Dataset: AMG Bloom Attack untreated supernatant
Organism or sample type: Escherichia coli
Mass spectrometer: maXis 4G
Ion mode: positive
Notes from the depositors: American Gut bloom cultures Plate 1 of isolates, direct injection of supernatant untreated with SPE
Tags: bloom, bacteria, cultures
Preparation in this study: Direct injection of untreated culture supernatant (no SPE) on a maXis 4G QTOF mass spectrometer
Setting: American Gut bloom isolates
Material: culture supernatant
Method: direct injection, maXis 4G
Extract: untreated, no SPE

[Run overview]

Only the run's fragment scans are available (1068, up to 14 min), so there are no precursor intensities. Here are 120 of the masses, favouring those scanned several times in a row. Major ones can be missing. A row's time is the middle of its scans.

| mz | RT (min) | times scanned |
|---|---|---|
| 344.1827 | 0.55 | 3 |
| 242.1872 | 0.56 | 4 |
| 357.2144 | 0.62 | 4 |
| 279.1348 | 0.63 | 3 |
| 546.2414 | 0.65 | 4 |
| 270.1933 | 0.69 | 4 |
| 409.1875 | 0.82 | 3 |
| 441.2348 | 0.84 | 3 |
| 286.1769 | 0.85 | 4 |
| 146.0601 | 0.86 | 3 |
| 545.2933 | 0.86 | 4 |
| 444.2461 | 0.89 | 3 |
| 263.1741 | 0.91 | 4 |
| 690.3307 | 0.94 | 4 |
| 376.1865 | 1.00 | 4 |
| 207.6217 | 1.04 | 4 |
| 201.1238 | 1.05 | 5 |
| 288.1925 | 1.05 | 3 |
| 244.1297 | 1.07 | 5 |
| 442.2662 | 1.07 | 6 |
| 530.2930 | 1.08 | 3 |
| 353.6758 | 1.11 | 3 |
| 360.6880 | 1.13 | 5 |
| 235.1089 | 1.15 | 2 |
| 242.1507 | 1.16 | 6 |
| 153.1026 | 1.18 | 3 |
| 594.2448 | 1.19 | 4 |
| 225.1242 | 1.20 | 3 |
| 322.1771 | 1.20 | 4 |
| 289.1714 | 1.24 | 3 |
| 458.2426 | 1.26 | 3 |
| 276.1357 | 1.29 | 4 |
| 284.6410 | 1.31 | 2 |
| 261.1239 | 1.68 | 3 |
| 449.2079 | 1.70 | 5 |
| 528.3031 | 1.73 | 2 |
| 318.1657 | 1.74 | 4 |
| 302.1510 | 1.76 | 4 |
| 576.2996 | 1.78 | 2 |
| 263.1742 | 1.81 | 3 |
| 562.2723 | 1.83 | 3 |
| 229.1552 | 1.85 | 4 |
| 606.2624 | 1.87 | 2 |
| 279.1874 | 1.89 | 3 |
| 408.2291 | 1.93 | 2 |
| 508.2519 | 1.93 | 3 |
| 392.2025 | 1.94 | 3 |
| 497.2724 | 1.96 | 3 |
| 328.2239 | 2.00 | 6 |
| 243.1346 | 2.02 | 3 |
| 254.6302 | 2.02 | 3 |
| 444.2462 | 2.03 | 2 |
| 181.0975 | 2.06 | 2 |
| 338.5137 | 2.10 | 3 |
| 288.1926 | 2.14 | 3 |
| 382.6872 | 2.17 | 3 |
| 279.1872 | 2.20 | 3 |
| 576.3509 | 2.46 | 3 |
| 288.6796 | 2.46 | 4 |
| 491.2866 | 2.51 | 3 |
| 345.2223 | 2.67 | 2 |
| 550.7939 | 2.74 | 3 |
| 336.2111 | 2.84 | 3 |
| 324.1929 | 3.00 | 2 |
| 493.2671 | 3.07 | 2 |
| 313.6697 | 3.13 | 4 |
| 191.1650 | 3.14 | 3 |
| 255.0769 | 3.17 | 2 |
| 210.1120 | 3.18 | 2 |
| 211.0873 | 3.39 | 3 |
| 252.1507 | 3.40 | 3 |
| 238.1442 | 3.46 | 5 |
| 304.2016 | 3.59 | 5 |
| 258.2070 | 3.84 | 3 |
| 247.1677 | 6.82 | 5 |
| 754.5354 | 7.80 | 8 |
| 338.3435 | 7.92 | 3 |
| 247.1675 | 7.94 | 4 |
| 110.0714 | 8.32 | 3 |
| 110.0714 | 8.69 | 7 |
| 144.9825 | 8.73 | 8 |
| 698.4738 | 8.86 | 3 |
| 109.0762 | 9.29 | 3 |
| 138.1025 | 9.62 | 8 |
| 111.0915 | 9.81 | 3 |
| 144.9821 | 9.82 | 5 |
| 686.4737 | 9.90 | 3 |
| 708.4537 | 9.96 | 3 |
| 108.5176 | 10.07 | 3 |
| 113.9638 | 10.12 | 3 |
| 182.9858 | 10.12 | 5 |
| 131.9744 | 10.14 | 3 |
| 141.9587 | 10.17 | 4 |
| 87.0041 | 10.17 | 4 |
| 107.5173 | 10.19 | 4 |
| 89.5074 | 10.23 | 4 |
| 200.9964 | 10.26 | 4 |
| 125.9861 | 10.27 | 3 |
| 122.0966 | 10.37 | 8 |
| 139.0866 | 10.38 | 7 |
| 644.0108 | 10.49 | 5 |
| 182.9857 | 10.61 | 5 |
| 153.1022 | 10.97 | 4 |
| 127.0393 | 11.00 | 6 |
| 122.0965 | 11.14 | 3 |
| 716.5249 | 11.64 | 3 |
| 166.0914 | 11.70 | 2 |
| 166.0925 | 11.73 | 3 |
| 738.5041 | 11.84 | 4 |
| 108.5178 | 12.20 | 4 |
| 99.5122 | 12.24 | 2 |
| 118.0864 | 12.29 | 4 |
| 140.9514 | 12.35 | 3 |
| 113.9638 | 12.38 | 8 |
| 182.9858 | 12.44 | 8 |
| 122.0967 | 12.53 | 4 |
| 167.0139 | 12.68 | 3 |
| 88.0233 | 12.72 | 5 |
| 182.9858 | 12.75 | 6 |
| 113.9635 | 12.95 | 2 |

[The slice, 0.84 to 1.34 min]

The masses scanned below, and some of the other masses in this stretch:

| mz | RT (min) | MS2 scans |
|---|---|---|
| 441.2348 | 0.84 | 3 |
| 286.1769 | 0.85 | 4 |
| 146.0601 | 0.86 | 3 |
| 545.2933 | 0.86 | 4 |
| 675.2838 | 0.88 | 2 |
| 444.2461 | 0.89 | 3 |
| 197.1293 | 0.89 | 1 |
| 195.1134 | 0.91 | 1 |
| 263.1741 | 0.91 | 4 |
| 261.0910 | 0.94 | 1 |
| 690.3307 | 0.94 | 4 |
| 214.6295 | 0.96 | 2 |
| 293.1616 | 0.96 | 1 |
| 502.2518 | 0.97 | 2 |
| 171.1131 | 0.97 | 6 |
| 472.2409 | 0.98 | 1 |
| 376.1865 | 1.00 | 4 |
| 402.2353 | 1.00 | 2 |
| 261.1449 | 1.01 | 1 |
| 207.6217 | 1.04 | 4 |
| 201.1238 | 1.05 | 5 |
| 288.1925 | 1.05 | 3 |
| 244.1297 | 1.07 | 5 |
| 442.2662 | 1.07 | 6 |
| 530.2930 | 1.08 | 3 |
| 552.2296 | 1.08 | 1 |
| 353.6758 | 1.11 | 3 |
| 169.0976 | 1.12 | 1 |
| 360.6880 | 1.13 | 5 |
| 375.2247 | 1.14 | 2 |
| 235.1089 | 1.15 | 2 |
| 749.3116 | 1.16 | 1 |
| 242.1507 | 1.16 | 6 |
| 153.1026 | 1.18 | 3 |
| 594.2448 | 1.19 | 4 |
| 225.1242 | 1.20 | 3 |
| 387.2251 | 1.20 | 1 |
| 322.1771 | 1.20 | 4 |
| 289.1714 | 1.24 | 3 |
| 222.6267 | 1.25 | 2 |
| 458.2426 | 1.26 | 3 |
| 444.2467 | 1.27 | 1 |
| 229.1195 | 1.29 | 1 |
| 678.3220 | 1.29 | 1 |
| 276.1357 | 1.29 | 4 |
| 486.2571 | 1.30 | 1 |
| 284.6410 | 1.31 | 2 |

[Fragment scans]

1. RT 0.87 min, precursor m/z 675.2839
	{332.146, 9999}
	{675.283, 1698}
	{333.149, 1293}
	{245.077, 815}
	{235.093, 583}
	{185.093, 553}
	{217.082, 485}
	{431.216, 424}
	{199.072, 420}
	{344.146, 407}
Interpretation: Ion C27H43N6O14+, likely [M+H]+ of C27H42N6O14; structure open. Likely class: Polypeptides.
Fragment ions: 675.283 C27H43N6O14+ (precursor); 344.146 C14H22N3O7+; 332.146 C13H22N3O7+; 185.093 C8H13N2O3+

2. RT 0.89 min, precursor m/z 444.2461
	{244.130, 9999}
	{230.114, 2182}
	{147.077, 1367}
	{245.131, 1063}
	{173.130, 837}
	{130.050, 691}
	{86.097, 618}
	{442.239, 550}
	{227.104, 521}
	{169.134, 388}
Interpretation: Ion C19H34N5O7+, likely [M+H]+ of C19H33N5O7; structure open.
Candidates for C19H33N5O7 [M+H]+, with the chance of each: CCC(C)C(NC(=O)C(N)CO)C(=O)N1CCCC1C(=O)NC(CCC(N)=O)C(=O)O (in silico), p=0.09; CC(C)CC(NC(=O)C(N)CO)C(=O)N1CCCC1C(=O)NC(CCC(N)=O)C(=O)O (in silico), p=0.06; something else, p=0.85
Fragment ions: 244.130 C10H18N3O4+; 230.114 C9H16N3O4+; 227.104 C10H15N2O4+; 147.077 C5H11N2O3+; 130.050 C5H8NO3+; 86.097 C5H12N+

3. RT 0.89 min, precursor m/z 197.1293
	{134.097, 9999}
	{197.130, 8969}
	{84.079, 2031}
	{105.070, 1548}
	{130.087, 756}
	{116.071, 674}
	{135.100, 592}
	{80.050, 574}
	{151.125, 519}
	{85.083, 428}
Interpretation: Ion formula C10H17N2O2+; adduct and structure open. May be an in-source fragment.
Fragment ions: 197.130 C10H17N2O2+ (precursor); 134.097 C9H12N+; 130.087 C6H12NO2+; 116.071 C5H10NO2+; 105.070 C8H9+; 80.050 C5H6N+

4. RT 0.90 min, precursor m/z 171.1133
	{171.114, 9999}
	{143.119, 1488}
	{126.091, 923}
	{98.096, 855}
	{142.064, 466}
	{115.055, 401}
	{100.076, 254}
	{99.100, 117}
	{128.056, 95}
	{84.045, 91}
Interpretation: Ion C8H15N2O2+, likely [M+H]+ of C8H14N2O2; structure open. Likely class: Carboxylic acids and derivatives.
Candidates for C8H14N2O2 [M+H]+, with the chance of each: 2-methyl-5-propan-2-yl-2,5-dihydropyrazine-3,6-diol, CC1N=C(O)C(C(C)C)N=C1O, p=0.36; 3-(2-methylpropyl)piperazine-2,5-dione, CC(C)CC1NC(=O)CNC1=O, p=0.04; something else, p=0.60
Fragment ions: 171.114 C8H15N2O2+ (precursor); 143.119 C7H15N2O+; 126.091 C7H12NO+; 100.076 C5H10NO+; 98.096 C6H12N+; 84.045 C4H6NO+

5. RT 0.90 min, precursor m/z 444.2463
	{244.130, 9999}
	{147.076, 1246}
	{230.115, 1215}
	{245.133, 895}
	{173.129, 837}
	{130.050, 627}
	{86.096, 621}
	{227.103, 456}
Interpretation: Ion C19H34N5O7+, likely [M+H]+ of C19H33N5O7; structure open.
Candidates for C19H33N5O7 [M+H]+, with the chance of each: CCC(C)C(NC(=O)C(N)CO)C(=O)N1CCCC1C(=O)NC(CCC(N)=O)C(=O)O (in silico), p=0.13; CC(C)CC(NC(=O)C(N)CO)C(=O)N1CCCC1C(=O)NC(CCC(N)=O)C(=O)O (in silico), p=0.06; something else, p=0.81
Fragment ions: 244.130 C10H18N3O4+; 227.103 C10H15N2O4+; 173.129 C8H17N2O2+; 147.076 C5H11N2O3+; 130.050 C5H8NO3+; 86.096 C5H12N+

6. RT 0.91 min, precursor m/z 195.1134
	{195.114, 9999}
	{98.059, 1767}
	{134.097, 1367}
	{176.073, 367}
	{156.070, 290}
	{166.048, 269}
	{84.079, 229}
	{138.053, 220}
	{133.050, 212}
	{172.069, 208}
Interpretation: Best ion formula, uncertain: C10H15N2O2+.
Fragment ions: 195.114 C10H15N2O2+ (precursor); 134.097 C9H12N+; 98.059 C5H8NO+

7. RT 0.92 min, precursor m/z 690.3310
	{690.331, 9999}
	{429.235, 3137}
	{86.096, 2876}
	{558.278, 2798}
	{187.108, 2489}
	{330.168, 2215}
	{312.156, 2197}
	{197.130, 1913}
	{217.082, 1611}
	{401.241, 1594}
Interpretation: Ion C28H48N7O13+, likely [M+H]+ of C28H47N7O13; structure open.
Fragment ions: 690.331 C28H48N7O13+ (precursor); 558.278 C24H40N5O10+; 217.082 C8H13N2O5+; 197.130 C10H17N2O2+; 187.108 C8H15N2O3+; 86.096 C5H12N+

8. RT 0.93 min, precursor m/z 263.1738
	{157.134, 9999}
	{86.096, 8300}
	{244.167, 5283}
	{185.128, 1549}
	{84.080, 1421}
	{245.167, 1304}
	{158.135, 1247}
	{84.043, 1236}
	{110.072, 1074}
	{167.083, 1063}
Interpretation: By mass alone: 86.096 C5H12N+, 84.080 C5H10N+.

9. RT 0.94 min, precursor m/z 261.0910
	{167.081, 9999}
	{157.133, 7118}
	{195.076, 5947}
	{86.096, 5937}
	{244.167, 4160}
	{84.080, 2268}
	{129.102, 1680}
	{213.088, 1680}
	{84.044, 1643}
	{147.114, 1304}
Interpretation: Ion C10H17N2O4S+, likely [M+H]+ of C10H16N2O4S; structure open.
Candidates for C10H16N2O4S [M+H]+, with the chance of each: CSCCC1NC(=O)C(CCC(=O)O)NC1=O (in silico), p=0.12; PyroGlu-Met, CSCCC(NC(=O)C1CCC(=O)N1)C(=O)O, p=0.04; something else, p=0.84
Fragment ions: 213.088 C9H13N2O4+; 195.076 C9H11N2O3+; 167.081 C8H11N2O2+; 157.133 C8H17N2O+; 147.114 C6H15N2O2+; 129.102 C6H13N2O+; 86.096 C5H12N+; 84.080 C5H10N+; 84.044 C4H6NO+

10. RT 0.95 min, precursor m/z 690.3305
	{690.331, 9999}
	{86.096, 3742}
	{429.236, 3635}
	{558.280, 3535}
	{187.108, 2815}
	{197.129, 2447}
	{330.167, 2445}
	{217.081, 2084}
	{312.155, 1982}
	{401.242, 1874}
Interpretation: Ion C28H48N7O13+, likely [M+H]+ of C28H47N7O13; structure open.
Fragment ions: 690.331 C28H48N7O13+ (precursor); 217.081 C8H13N2O5+; 197.129 C10H17N2O2+; 187.108 C8H15N2O3+; 86.096 C5H12N+

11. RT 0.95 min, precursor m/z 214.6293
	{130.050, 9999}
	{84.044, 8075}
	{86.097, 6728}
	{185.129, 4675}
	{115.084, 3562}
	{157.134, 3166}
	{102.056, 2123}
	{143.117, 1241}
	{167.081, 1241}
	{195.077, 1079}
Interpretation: Unassigned.

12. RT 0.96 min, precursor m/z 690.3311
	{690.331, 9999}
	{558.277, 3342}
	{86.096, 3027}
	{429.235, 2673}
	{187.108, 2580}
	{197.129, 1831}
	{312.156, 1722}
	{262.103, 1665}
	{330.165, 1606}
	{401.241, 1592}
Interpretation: Ion C28H48N7O13+, likely [M+H]+ of C28H47N7O13; structure open.
Fragment ions: 690.331 C28H48N7O13+ (precursor); 558.277 C24H40N5O10+; 262.103 C9H16N3O6+; 197.129 C10H17N2O2+; 187.108 C8H15N2O3+; 86.096 C5H12N+

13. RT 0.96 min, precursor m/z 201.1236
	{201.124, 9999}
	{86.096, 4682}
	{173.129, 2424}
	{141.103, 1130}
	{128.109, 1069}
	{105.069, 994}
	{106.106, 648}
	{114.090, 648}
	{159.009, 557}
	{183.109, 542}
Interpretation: Ion C9H17N2O3+, likely [M+H]+ of C9H16N2O3; structure open. Likely class: Carboxylic acids and derivatives.
Candidates for C9H16N2O3 [M+H]+, with the chance of each: CC(C)CC1N=C(O)C(CO)N=C1O, p=0.29; Cyclo-(Ile-Ser), CCC(C)C1NC(=O)C(CO)NC1=O, p=0.08; 2-(ethenylcarbamoylamino)-4-methylpentanoic acid, C=CNC(=O)NC(CC(C)C)C(=O)O, p=0.04; something else, p=0.59
Fragment ions: 201.124 C9H17N2O3+ (precursor); 173.129 C8H17N2O2+; 141.103 C7H13N2O+; 105.069 C8H9+; 86.096 C5H12N+

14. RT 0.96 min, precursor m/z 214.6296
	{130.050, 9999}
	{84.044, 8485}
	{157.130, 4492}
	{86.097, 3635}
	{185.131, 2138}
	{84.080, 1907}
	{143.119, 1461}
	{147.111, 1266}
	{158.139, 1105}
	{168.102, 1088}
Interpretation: No confident match or formula.

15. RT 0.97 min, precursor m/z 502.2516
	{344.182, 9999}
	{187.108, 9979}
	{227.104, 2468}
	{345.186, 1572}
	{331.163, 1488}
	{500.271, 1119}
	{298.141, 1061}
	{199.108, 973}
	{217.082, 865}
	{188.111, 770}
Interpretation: Ion C21H36N5O9+, likely [M+H]+ of C21H35N5O9; structure open. This scan alone may not settle the call.
Candidates for C21H35N5O9 [M+H]+, with the chance of each: CC(N)C(=O)NC(CO)C(=O)N1CCCC1C(=O)NC(CCC(=O)O)C(=O)NC(C(=O)O)C(C)C (in silico), p=0.15; something else, p=0.85
Fragment ions: 344.182 C15H26N3O6+; 298.141 C13H20N3O5+; 227.104 C10H15N2O4+; 217.082 C8H13N2O5+; 199.108 C9H15N2O3+; 187.108 C8H15N2O3+

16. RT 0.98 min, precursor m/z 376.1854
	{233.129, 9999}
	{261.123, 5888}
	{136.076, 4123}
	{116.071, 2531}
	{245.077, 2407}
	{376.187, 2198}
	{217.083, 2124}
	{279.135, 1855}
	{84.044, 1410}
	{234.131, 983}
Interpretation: [M+H]+ of C19H25N3O5; probably Pro-Tyr-Pro, O=C(NC(Cc1ccc(O)cc1)C(=O)N1CCCC1C(=O)O)C1CCCN1 or a near isomer.
Fragment ions: 376.187 C19H26N3O5+ (precursor); 279.135 C14H19N2O4+; 261.123 C14H17N2O3+; 233.129 C13H17N2O2+; 217.083 C8H13N2O5+; 136.076 C8H10NO+; 116.071 C5H10NO2+; 84.044 C4H6NO+

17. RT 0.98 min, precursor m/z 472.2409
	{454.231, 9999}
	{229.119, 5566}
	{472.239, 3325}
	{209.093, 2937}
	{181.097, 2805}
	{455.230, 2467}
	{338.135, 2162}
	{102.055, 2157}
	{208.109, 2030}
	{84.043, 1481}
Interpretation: Best ion formula, uncertain: C20H34N5O8+.
Candidates for C20H33N5O8 [M+H]+, with the chance of each: CC(C)C(NC(=O)C(CCC(=O)O)NC(=O)C1CCCN1C(=O)C(N)CCC(N)=O)C(=O)O (in silico), p=0.13; CC(C)C(NC(=O)C(CCC(=O)O)NC(=O)C(CCC(N)=O)NC(=O)C1CCCN1)C(=O)O (in silico), p=0.03; something else, p=0.84
Fragment ions: 472.239 C20H34N5O8+ (precursor); 454.231 C20H32N5O7+; 338.135 C15H20N3O6+; 229.119 C10H17N2O4+; 209.093 C10H13N2O3+; 181.097 C9H13N2O2+; 102.055 C4H8NO2+

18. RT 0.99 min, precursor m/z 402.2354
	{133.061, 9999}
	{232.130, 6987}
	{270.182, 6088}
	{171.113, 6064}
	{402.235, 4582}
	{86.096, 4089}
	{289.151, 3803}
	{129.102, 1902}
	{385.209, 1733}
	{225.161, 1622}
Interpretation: Ion C17H32N5O6+, likely [M+H]+ of C17H31N5O6; structure open. Likely class: Polypeptides.
Candidates for C17H31N5O6 [M+H]+, with the chance of each: CCC(C)C(N)C(=O)NCC(=O)NC(C(=O)NC(CC(N)=O)C(=O)O)C(C)C (in silico), p=0.07; CC(C)CC(N)C(=O)NCC(=O)NC(C(=O)NC(CC(N)=O)C(=O)O)C(C)C (in silico), p=0.05; something else, p=0.88
Fragment ions: 402.235 C17H32N5O6+ (precursor); 385.209 C17H29N4O6+; 289.151 C11H21N4O5+; 270.182 C13H24N3O3+; 232.130 C9H18N3O4+; 225.161 C12H21N2O2+; 171.113 C8H15N2O2+; 133.061 C4H9N2O3+; 129.102 C6H13N2O+; 86.096 C5H12N+

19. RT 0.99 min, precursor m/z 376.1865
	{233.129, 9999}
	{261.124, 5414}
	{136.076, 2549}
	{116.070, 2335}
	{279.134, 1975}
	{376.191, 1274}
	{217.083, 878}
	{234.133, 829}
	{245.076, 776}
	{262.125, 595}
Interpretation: [M+H]+ of C19H25N3O5; probably Pro-Tyr-Pro, O=C(NC(Cc1ccc(O)cc1)C(=O)N1CCCC1C(=O)O)C1CCCN1 or a near isomer.
Fragment ions: 279.134 C14H19N2O4+; 261.124 C14H17N2O3+; 233.129 C13H17N2O2+; 217.083 C8H13N2O5+; 136.076 C8H10NO+; 116.070 C5H10NO2+

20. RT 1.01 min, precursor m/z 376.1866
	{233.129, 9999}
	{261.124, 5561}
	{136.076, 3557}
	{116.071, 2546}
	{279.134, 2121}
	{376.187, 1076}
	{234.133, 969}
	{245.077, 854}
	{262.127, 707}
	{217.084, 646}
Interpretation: [M+H]+ of C19H25N3O5; probably Pro-Tyr-Pro, O=C(NC(Cc1ccc(O)cc1)C(=O)N1CCCC1C(=O)O)C1CCCN1 or a near isomer.
Fragment ions: 376.187 C19H26N3O5+ (precursor); 279.134 C14H19N2O4+; 261.124 C14H17N2O3+; 233.129 C13H17N2O2+; 136.076 C8H10NO+; 116.071 C5H10NO2+

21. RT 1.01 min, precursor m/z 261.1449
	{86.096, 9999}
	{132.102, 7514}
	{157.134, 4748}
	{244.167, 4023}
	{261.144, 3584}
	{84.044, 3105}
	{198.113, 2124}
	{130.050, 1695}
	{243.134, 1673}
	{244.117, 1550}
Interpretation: [M+H]+ of C11H20N2O5; probably gamma-Glutamylleucine, CC(C)CC(NC(=O)CCC(N)C(=O)O)C(=O)O or a near isomer. Likely class: Carboxylic acids and derivatives.
Candidates for C11H20N2O5 [M+H]+, with the chance of each: gamma-Glutamylleucine, CC(C)CC(NC(=O)CCC(N)C(=O)O)C(=O)O, p=0.14; gamma-Glu-Ile, CCC(C)C(NC(=O)CCC(N)C(=O)O)C(=O)O, p=0.07; something else, p=0.79
Fragment ions: 261.144 C11H21N2O5+ (precursor); 244.117 C11H18NO5+; 243.134 C11H19N2O4+; 198.113 C10H16NO3+; 157.134 C8H17N2O+; 132.102 C6H14NO2+; 130.050 C5H8NO3+; 86.096 C5H12N+; 84.044 C4H6NO+

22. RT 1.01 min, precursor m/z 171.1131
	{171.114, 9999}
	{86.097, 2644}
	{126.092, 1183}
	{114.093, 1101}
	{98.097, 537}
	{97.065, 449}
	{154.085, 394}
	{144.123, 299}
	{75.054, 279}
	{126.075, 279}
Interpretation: Ion C8H15N2O2+, likely [M+H]+ of C8H14N2O2; structure open. Likely class: Carboxylic acids and derivatives. This scan alone may not settle the call.
Candidates for C8H14N2O2 [M+H]+, with the chance of each: CCC(C)C1NC(=O)CNC1=O, p=0.21; 3-(2-methylpropyl)piperazine-2,5-dione, CC(C)CC1NC(=O)CNC1=O, p=0.16; 3,3-diethylpiperazine-2,5-dione, CCC1(CC)NC(=O)CNC1=O, p=0.07; 3-butylpiperazine-2,5-dione, CCCCC1NC(=O)CNC1=O, p=0.04; something else, p=0.52
Fragment ions: 171.114 C8H15N2O2+ (precursor); 126.092 C7H12NO+; 98.097 C6H12N+; 97.065 C6H9O+; 86.097 C5H12N+

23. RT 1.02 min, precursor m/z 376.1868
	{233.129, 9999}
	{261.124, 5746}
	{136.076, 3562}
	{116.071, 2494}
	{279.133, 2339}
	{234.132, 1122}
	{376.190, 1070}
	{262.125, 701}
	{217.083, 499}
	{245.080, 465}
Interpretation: [M+H]+ of C19H25N3O5; probably Pro-Tyr-Pro, O=C(NC(Cc1ccc(O)cc1)C(=O)N1CCCC1C(=O)O)C1CCCN1 or a near isomer.
Fragment ions: 376.190 C19H26N3O5+ (precursor); 279.133 C14H19N2O4+; 261.124 C14H17N2O3+; 245.080 C14H13O4+; 233.129 C13H17N2O2+; 217.083 C8H13N2O5+; 136.076 C8H10NO+; 116.071 C5H10NO2+

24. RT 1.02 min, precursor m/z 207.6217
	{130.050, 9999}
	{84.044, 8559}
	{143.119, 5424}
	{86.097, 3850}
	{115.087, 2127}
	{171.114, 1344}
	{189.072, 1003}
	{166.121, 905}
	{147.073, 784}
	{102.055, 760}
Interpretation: No annotation.

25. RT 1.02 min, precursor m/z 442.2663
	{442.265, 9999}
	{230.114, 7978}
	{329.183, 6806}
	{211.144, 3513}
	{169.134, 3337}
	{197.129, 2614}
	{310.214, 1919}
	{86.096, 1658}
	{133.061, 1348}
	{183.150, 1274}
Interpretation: Ion C20H36N5O6+, likely [M+H]+ of C20H35N5O6; structure open.
Fragment ions: 442.265 C20H36N5O6+ (precursor); 329.183 C14H25N4O5+; 310.214 C16H28N3O3+; 230.114 C9H16N3O4+; 211.144 C11H19N2O2+; 197.129 C10H17N2O2+; 183.150 C10H19N2O+; 169.134 C9H17N2O+; 133.061 C4H9N2O3+; 86.096 C5H12N+

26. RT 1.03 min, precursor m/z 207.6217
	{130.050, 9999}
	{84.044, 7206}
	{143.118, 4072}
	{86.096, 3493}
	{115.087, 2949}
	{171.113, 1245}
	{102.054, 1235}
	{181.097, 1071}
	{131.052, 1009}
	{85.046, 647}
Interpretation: No confident match or formula.

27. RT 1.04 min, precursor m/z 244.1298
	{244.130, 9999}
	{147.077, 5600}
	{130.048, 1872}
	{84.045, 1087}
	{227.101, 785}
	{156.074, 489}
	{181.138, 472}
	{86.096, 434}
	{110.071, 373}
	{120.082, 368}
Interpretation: Ion C10H18N3O4+, likely [M+H]+ of C10H17N3O4; structure open. Likely class: Carboxylic acids and derivatives.
Candidates for C10H17N3O4 [M+H]+, with the chance of each: NC(=O)CCC(NC(=O)CCN1CC1)C(=O)O (in silico), p=0.05; 5-amino-2-(but-3-en-2-ylcarbamoylamino)-5-oxopentanoic acid, C=CC(C)NC(=O)NC(CCC(N)=O)C(=O)O, p=0.05; CC1(NC(=O)NC(CCC(N)=O)C(=O)O)CC1, p=0.03; something else, p=0.87
Fragment ions: 244.130 C10H18N3O4+ (precursor); 227.101 C10H15N2O4+; 147.077 C5H11N2O3+; 110.071 C5H8N3+; 86.096 C5H12N+; 84.045 C4H6NO+

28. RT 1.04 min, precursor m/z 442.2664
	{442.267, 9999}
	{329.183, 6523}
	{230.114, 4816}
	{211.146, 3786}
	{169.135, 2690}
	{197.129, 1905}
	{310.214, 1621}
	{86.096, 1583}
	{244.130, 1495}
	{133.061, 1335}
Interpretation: Ion C20H36N5O6+, likely [M+H]+ of C20H35N5O6; structure open.
Fragment ions: 442.267 C20H36N5O6+ (precursor); 329.183 C14H25N4O5+; 244.130 C10H18N3O4+; 230.114 C9H16N3O4+; 211.146 C11H19N2O2+; 197.129 C10H17N2O2+; 169.135 C9H17N2O+; 133.061 C4H9N2O3+; 86.096 C5H12N+

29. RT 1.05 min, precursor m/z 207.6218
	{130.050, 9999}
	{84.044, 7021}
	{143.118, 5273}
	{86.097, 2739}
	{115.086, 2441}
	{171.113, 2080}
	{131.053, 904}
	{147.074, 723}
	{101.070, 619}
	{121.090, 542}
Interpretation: No annotation.

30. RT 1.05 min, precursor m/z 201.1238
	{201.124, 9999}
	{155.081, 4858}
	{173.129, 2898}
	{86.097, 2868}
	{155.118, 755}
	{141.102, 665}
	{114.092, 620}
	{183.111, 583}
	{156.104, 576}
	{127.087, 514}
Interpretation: Ion C9H17N2O3+, likely [M+H]+ of C9H16N2O3; structure open. Likely class: Carboxylic acids and derivatives.
Candidates for C9H16N2O3 [M+H]+, with the chance of each: CC(C)CC1N=C(O)C(CO)N=C1O, p=0.32; Cyclo-(Ile-Ser), CCC(C)C1NC(=O)C(CO)NC1=O, p=0.15; 1,3-diethyl-6-(hydroxymethyl)piperazine-2,5-dione, CCC1NC(=O)C(CO)N(CC)C1=O, p=0.06; something else, p=0.47
Fragment ions: 201.124 C9H17N2O3+ (precursor); 173.129 C8H17N2O2+; 155.118 C8H15N2O+; 155.081 C7H11N2O2+; 141.102 C7H13N2O+; 127.087 C6H11N2O+; 114.092 C6H12NO+; 86.097 C5H12N+

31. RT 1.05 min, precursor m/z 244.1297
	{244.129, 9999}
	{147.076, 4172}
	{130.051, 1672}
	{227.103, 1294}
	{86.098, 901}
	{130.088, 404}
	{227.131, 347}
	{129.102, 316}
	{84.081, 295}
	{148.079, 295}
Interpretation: Ion C10H18N3O4+, likely [M+H]+ of C10H17N3O4; structure open. Likely class: Carboxylic acids and derivatives.
Candidates for C10H17N3O4 [M+H]+, with the chance of each: 5-amino-2-(cyclobutylcarbamoylamino)-5-oxopentanoic acid, NC(=O)CCC(NC(=O)NC1CCC1)C(=O)O, p=0.17; Pro-Gln, NC(=O)CCC(NC(=O)C1CCCN1)C(=O)O, p=0.07; something else, p=0.76
Fragment ions: 244.129 C10H18N3O4+ (precursor); 227.103 C10H15N2O4+; 147.076 C5H11N2O3+; 130.051 C5H8NO3+; 129.102 C6H13N2O+; 84.081 C5H10N+

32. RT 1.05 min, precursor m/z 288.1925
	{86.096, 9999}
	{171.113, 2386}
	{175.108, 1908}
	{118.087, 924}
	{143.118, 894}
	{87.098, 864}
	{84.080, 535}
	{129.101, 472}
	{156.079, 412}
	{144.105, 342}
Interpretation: Ion C13H26N3O4+, likely [M+H]+ of C13H25N3O4; structure open. Likely class: Polypeptides.
Candidates for C13H25N3O4 [M+H]+, with the chance of each: Leu-Gly-Val, CC(C)CC(N)C(=O)NCC(=O)NC(C(=O)O)C(C)C, p=0.28; Ile-Gly-Val, CCC(C)C(N)C(=O)NCC(=O)NC(C(=O)O)C(C)C, p=0.17; something else, p=0.55
Fragment ions: 175.108 C7H15N2O3+; 171.113 C8H15N2O2+; 143.118 C7H15N2O+; 129.101 C6H13N2O+; 118.087 C5H12NO2+; 86.096 C5H12N+; 84.080 C5H10N+

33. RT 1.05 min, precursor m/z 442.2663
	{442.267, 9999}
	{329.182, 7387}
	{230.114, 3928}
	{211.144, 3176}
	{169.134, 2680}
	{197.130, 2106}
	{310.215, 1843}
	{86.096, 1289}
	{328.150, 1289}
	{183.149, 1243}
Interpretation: Ion C20H36N5O6+, likely [M+H]+ of C20H35N5O6; structure open.
Fragment ions: 442.267 C20H36N5O6+ (precursor); 329.182 C14H25N4O5+; 328.150 C14H22N3O6+; 230.114 C9H16N3O4+; 211.144 C11H19N2O2+; 183.149 C10H19N2O+; 169.134 C9H17N2O+; 86.096 C5H12N+

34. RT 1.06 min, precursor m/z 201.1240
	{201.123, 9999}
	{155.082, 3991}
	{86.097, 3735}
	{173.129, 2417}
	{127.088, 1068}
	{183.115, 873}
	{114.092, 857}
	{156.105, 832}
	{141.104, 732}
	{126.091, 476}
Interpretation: Ion C9H17N2O3+, likely [M+H]+ of C9H16N2O3; structure open. Likely class: Carboxylic acids and derivatives.
Candidates for C9H16N2O3 [M+H]+, with the chance of each: CC(C)CC1N=C(O)C(CO)N=C1O, p=0.32; Cyclo-(Ile-Ser), CCC(C)C1NC(=O)C(CO)NC1=O, p=0.15; 1,3-diethyl-6-(hydroxymethyl)piperazine-2,5-dione, CCC1NC(=O)C(CO)N(CC)C1=O, p=0.06; something else, p=0.47
Fragment ions: 201.123 C9H17N2O3+ (precursor); 173.129 C8H17N2O2+; 155.082 C7H11N2O2+; 127.088 C6H11N2O+; 126.091 C7H12NO+; 114.092 C6H12NO+; 86.097 C5H12N+

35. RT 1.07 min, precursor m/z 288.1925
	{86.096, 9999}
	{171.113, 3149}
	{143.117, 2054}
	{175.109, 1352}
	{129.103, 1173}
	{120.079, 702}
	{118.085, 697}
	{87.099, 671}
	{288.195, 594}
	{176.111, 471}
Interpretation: Ion C13H26N3O4+, likely [M+H]+ of C13H25N3O4; structure open. Likely class: Polypeptides.
Candidates for C13H25N3O4 [M+H]+, with the chance of each: Leu-Gly-Val, CC(C)CC(N)C(=O)NCC(=O)NC(C(=O)O)C(C)C, p=0.28; Ile-Gly-Val, CCC(C)C(N)C(=O)NCC(=O)NC(C(=O)O)C(C)C, p=0.17; something else, p=0.55
Fragment ions: 288.195 C13H26N3O4+ (precursor); 171.113 C8H15N2O2+; 143.117 C7H15N2O+; 129.103 C6H13N2O+; 86.096 C5H12N+

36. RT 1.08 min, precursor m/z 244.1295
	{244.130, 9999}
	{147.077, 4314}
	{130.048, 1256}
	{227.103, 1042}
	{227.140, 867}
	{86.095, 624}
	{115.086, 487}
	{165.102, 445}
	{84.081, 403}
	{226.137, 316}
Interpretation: Ion C10H18N3O4+, likely [M+H]+ of C10H17N3O4; structure open. Likely class: Carboxylic acids and derivatives. This scan alone may not settle the call.
Candidates for C10H17N3O4 [M+H]+, with the chance of each: NC(=O)CCC(NC(=O)CCN1CC1)C(=O)O (in silico), p=0.08; Pro-Gln, NC(=O)CCC(NC(=O)C1CCCN1)C(=O)O, p=0.03; CC1CC1NC(=O)NC(CCC(N)=O)C(=O)O, p=0.03; something else, p=0.86
Fragment ions: 244.130 C10H18N3O4+ (precursor); 227.103 C10H15N2O4+; 165.102 C9H13N2O+; 147.077 C5H11N2O3+; 84.081 C5H10N+

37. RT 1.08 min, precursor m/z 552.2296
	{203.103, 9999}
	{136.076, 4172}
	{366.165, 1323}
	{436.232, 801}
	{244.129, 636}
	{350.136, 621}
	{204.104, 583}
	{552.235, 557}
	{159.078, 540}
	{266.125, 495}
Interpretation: Tentatively CC(NC(=O)C(N)CC(=O)O)C(=O)NC(Cc1ccc(O)cc1)C(=O)N1CCCC1C(=O)NC(CO)C(=O)O or a related isomer (C24H33N5O10, [M+H]+). Likely class: Polypeptides.
Fragment ions: 552.235 C24H34N5O10+ (precursor); 366.165 C17H24N3O6+; 350.136 C16H20N3O6+; 244.129 C10H18N3O4+; 203.103 C8H15N2O4+; 136.076 C8H10NO+

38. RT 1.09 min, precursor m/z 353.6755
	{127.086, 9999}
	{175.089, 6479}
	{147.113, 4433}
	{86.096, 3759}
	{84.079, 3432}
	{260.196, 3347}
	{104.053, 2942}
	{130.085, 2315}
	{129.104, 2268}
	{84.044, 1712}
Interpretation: By mass alone: 86.096 C5H12N+, 84.044 C4H6NO+.

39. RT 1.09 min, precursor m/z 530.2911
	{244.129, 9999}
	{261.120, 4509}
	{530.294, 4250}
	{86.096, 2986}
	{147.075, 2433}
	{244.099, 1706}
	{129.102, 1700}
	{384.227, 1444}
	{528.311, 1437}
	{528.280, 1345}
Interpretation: Ion formula C22H40N7O8+; adduct and structure open. Likely class: Polypeptides. This scan alone may not settle the call.
Fragment ions: 530.294 C22H40N7O8+ (precursor); 261.120 C9H17N4O5+; 129.102 C6H13N2O+; 86.096 C5H12N+

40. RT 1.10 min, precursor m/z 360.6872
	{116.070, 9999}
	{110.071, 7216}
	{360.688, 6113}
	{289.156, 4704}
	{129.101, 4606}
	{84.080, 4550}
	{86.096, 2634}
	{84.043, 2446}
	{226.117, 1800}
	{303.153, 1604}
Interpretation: By mass alone: 116.070 C5H10NO2+, 86.096 C5H12N+, 84.080 C5H10N+.

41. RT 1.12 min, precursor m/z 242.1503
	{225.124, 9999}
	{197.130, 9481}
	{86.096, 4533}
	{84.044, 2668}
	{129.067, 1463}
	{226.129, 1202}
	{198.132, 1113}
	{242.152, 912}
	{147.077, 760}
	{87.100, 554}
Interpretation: Tentatively CC(C)CC1NC(=O)C(CCC(N)=O)NC1=O or a related isomer (C11H19N3O3, [M+H]+). Likely class: Carboxylic acids and derivatives.
Fragment ions: 242.152 C11H20N3O3+ (precursor); 225.124 C11H17N2O3+; 147.077 C5H11N2O3+; 86.096 C5H12N+; 84.044 C4H6NO+

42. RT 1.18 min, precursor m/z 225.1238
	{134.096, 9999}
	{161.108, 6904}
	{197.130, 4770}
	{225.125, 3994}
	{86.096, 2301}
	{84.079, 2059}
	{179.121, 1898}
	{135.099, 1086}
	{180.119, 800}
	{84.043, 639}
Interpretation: Appears at about the same time as scan 41, and together they fit one molecule, C11H19N3O3, as [M+H]+ there and [M+H-NH3]+ here. The ion is then C11H17N2O3+.
Fragment ions: 225.125 C11H17N2O3+ (precursor); 197.130 C10H17N2O2+; 161.108 C10H13N2+; 134.096 C9H12N+; 86.096 C5H12N+

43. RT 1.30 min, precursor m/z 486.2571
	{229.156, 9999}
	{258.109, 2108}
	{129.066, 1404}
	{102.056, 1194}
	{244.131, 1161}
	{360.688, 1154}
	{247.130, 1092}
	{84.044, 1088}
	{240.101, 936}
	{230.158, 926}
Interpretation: Ion C21H36N5O8+, likely [M+H]+ of C21H35N5O8; structure open.
Fragment ions: 258.109 C10H16N3O5+; 247.130 C10H19N2O5+; 229.156 C11H21N2O3+; 129.066 C5H9N2O2+; 102.056 C4H8NO2+; 84.044 C4H6NO+

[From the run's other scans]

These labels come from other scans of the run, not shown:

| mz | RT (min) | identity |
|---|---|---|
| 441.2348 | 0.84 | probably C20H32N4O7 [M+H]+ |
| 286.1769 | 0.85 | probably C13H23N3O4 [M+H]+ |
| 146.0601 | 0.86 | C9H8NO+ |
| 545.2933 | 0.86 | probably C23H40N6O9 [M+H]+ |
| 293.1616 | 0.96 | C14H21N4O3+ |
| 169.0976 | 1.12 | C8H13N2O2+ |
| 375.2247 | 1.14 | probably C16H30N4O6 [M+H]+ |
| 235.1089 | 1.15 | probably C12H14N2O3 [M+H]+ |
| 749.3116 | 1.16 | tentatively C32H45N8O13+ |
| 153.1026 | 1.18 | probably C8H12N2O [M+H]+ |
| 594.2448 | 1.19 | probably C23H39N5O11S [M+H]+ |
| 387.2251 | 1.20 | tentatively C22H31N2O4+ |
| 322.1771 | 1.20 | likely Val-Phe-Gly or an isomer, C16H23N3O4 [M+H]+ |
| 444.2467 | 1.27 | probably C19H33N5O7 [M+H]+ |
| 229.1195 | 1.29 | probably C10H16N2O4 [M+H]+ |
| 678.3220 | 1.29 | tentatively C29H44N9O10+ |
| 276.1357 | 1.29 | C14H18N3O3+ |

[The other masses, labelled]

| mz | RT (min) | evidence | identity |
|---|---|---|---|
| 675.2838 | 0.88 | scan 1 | probably C27H42N6O14 [M+H]+ |
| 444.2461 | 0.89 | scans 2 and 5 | probably C19H33N5O7 [M+H]+ |
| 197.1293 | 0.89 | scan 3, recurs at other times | C10H17N2O2+ (perhaps background, or a peak's tail) |
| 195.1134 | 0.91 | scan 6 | tentatively C10H15N2O2+ |
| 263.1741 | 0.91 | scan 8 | unlabelled |
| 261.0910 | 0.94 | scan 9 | probably C10H16N2O4S [M+H]+ |
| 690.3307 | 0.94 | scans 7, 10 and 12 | probably C28H47N7O13 [M+H]+ |
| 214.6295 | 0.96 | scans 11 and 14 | unlabelled |
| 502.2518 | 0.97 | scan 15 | probably C21H35N5O9 [M+H]+ |
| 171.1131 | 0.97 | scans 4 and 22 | probably C8H14N2O2 [M+H]+ |
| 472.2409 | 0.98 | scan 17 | tentatively C20H34N5O8+ |
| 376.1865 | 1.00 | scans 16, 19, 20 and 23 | likely Pro-Tyr-Pro or an isomer, C19H25N3O5 [M+H]+ |
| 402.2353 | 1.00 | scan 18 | probably C17H31N5O6 [M+H]+ |
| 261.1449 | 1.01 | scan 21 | likely gamma-Glutamylleucine or an isomer, C11H20N2O5 [M+H]+ |
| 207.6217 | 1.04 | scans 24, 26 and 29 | unlabelled |
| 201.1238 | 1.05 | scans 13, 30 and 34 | probably C9H16N2O3 [M+H]+ |
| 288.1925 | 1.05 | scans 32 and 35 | probably C13H25N3O4 [M+H]+ |
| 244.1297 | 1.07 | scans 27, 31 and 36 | probably C10H17N3O4 [M+H]+ |
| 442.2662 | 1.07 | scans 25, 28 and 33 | probably C20H35N5O6 [M+H]+ |
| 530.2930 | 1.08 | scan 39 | probably C22H40N7O8+ |
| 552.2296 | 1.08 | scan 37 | tentatively CC(NC(=O)C(N)CC(=O)O)C(=O)NC(Cc1ccc(O)cc1)C(=O)N1CCCC1C(=O)NC(CO)C(=O)O or an isomer, C24H33N5O10 [M+H]+ |
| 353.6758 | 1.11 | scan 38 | unlabelled |
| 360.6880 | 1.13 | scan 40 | unlabelled |
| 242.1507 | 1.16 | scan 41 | tentatively CC(C)CC1NC(=O)C(CCC(N)=O)NC1=O or an isomer, C11H19N3O3 [M+H]+ |
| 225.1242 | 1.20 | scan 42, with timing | probably [M+H-NH3]+ of the molecule that gives 242.1507 (tentatively CC(C)CC1NC(=O)C(CCC(N)=O)NC1=O or an isomer) |
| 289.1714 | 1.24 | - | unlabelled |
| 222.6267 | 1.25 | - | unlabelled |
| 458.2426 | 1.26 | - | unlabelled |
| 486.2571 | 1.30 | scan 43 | probably C21H35N5O8 [M+H]+ |
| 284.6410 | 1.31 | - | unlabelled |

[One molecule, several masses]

- At 1.16 min, 2 masses probably come from one molecule, tentatively CC(C)CC1NC(=O)C(CCC(N)=O)NC1=O or an isomer (C11H19N3O3): 242.1507 [M+H]+ and 225.1242 [M+H-NH3]+.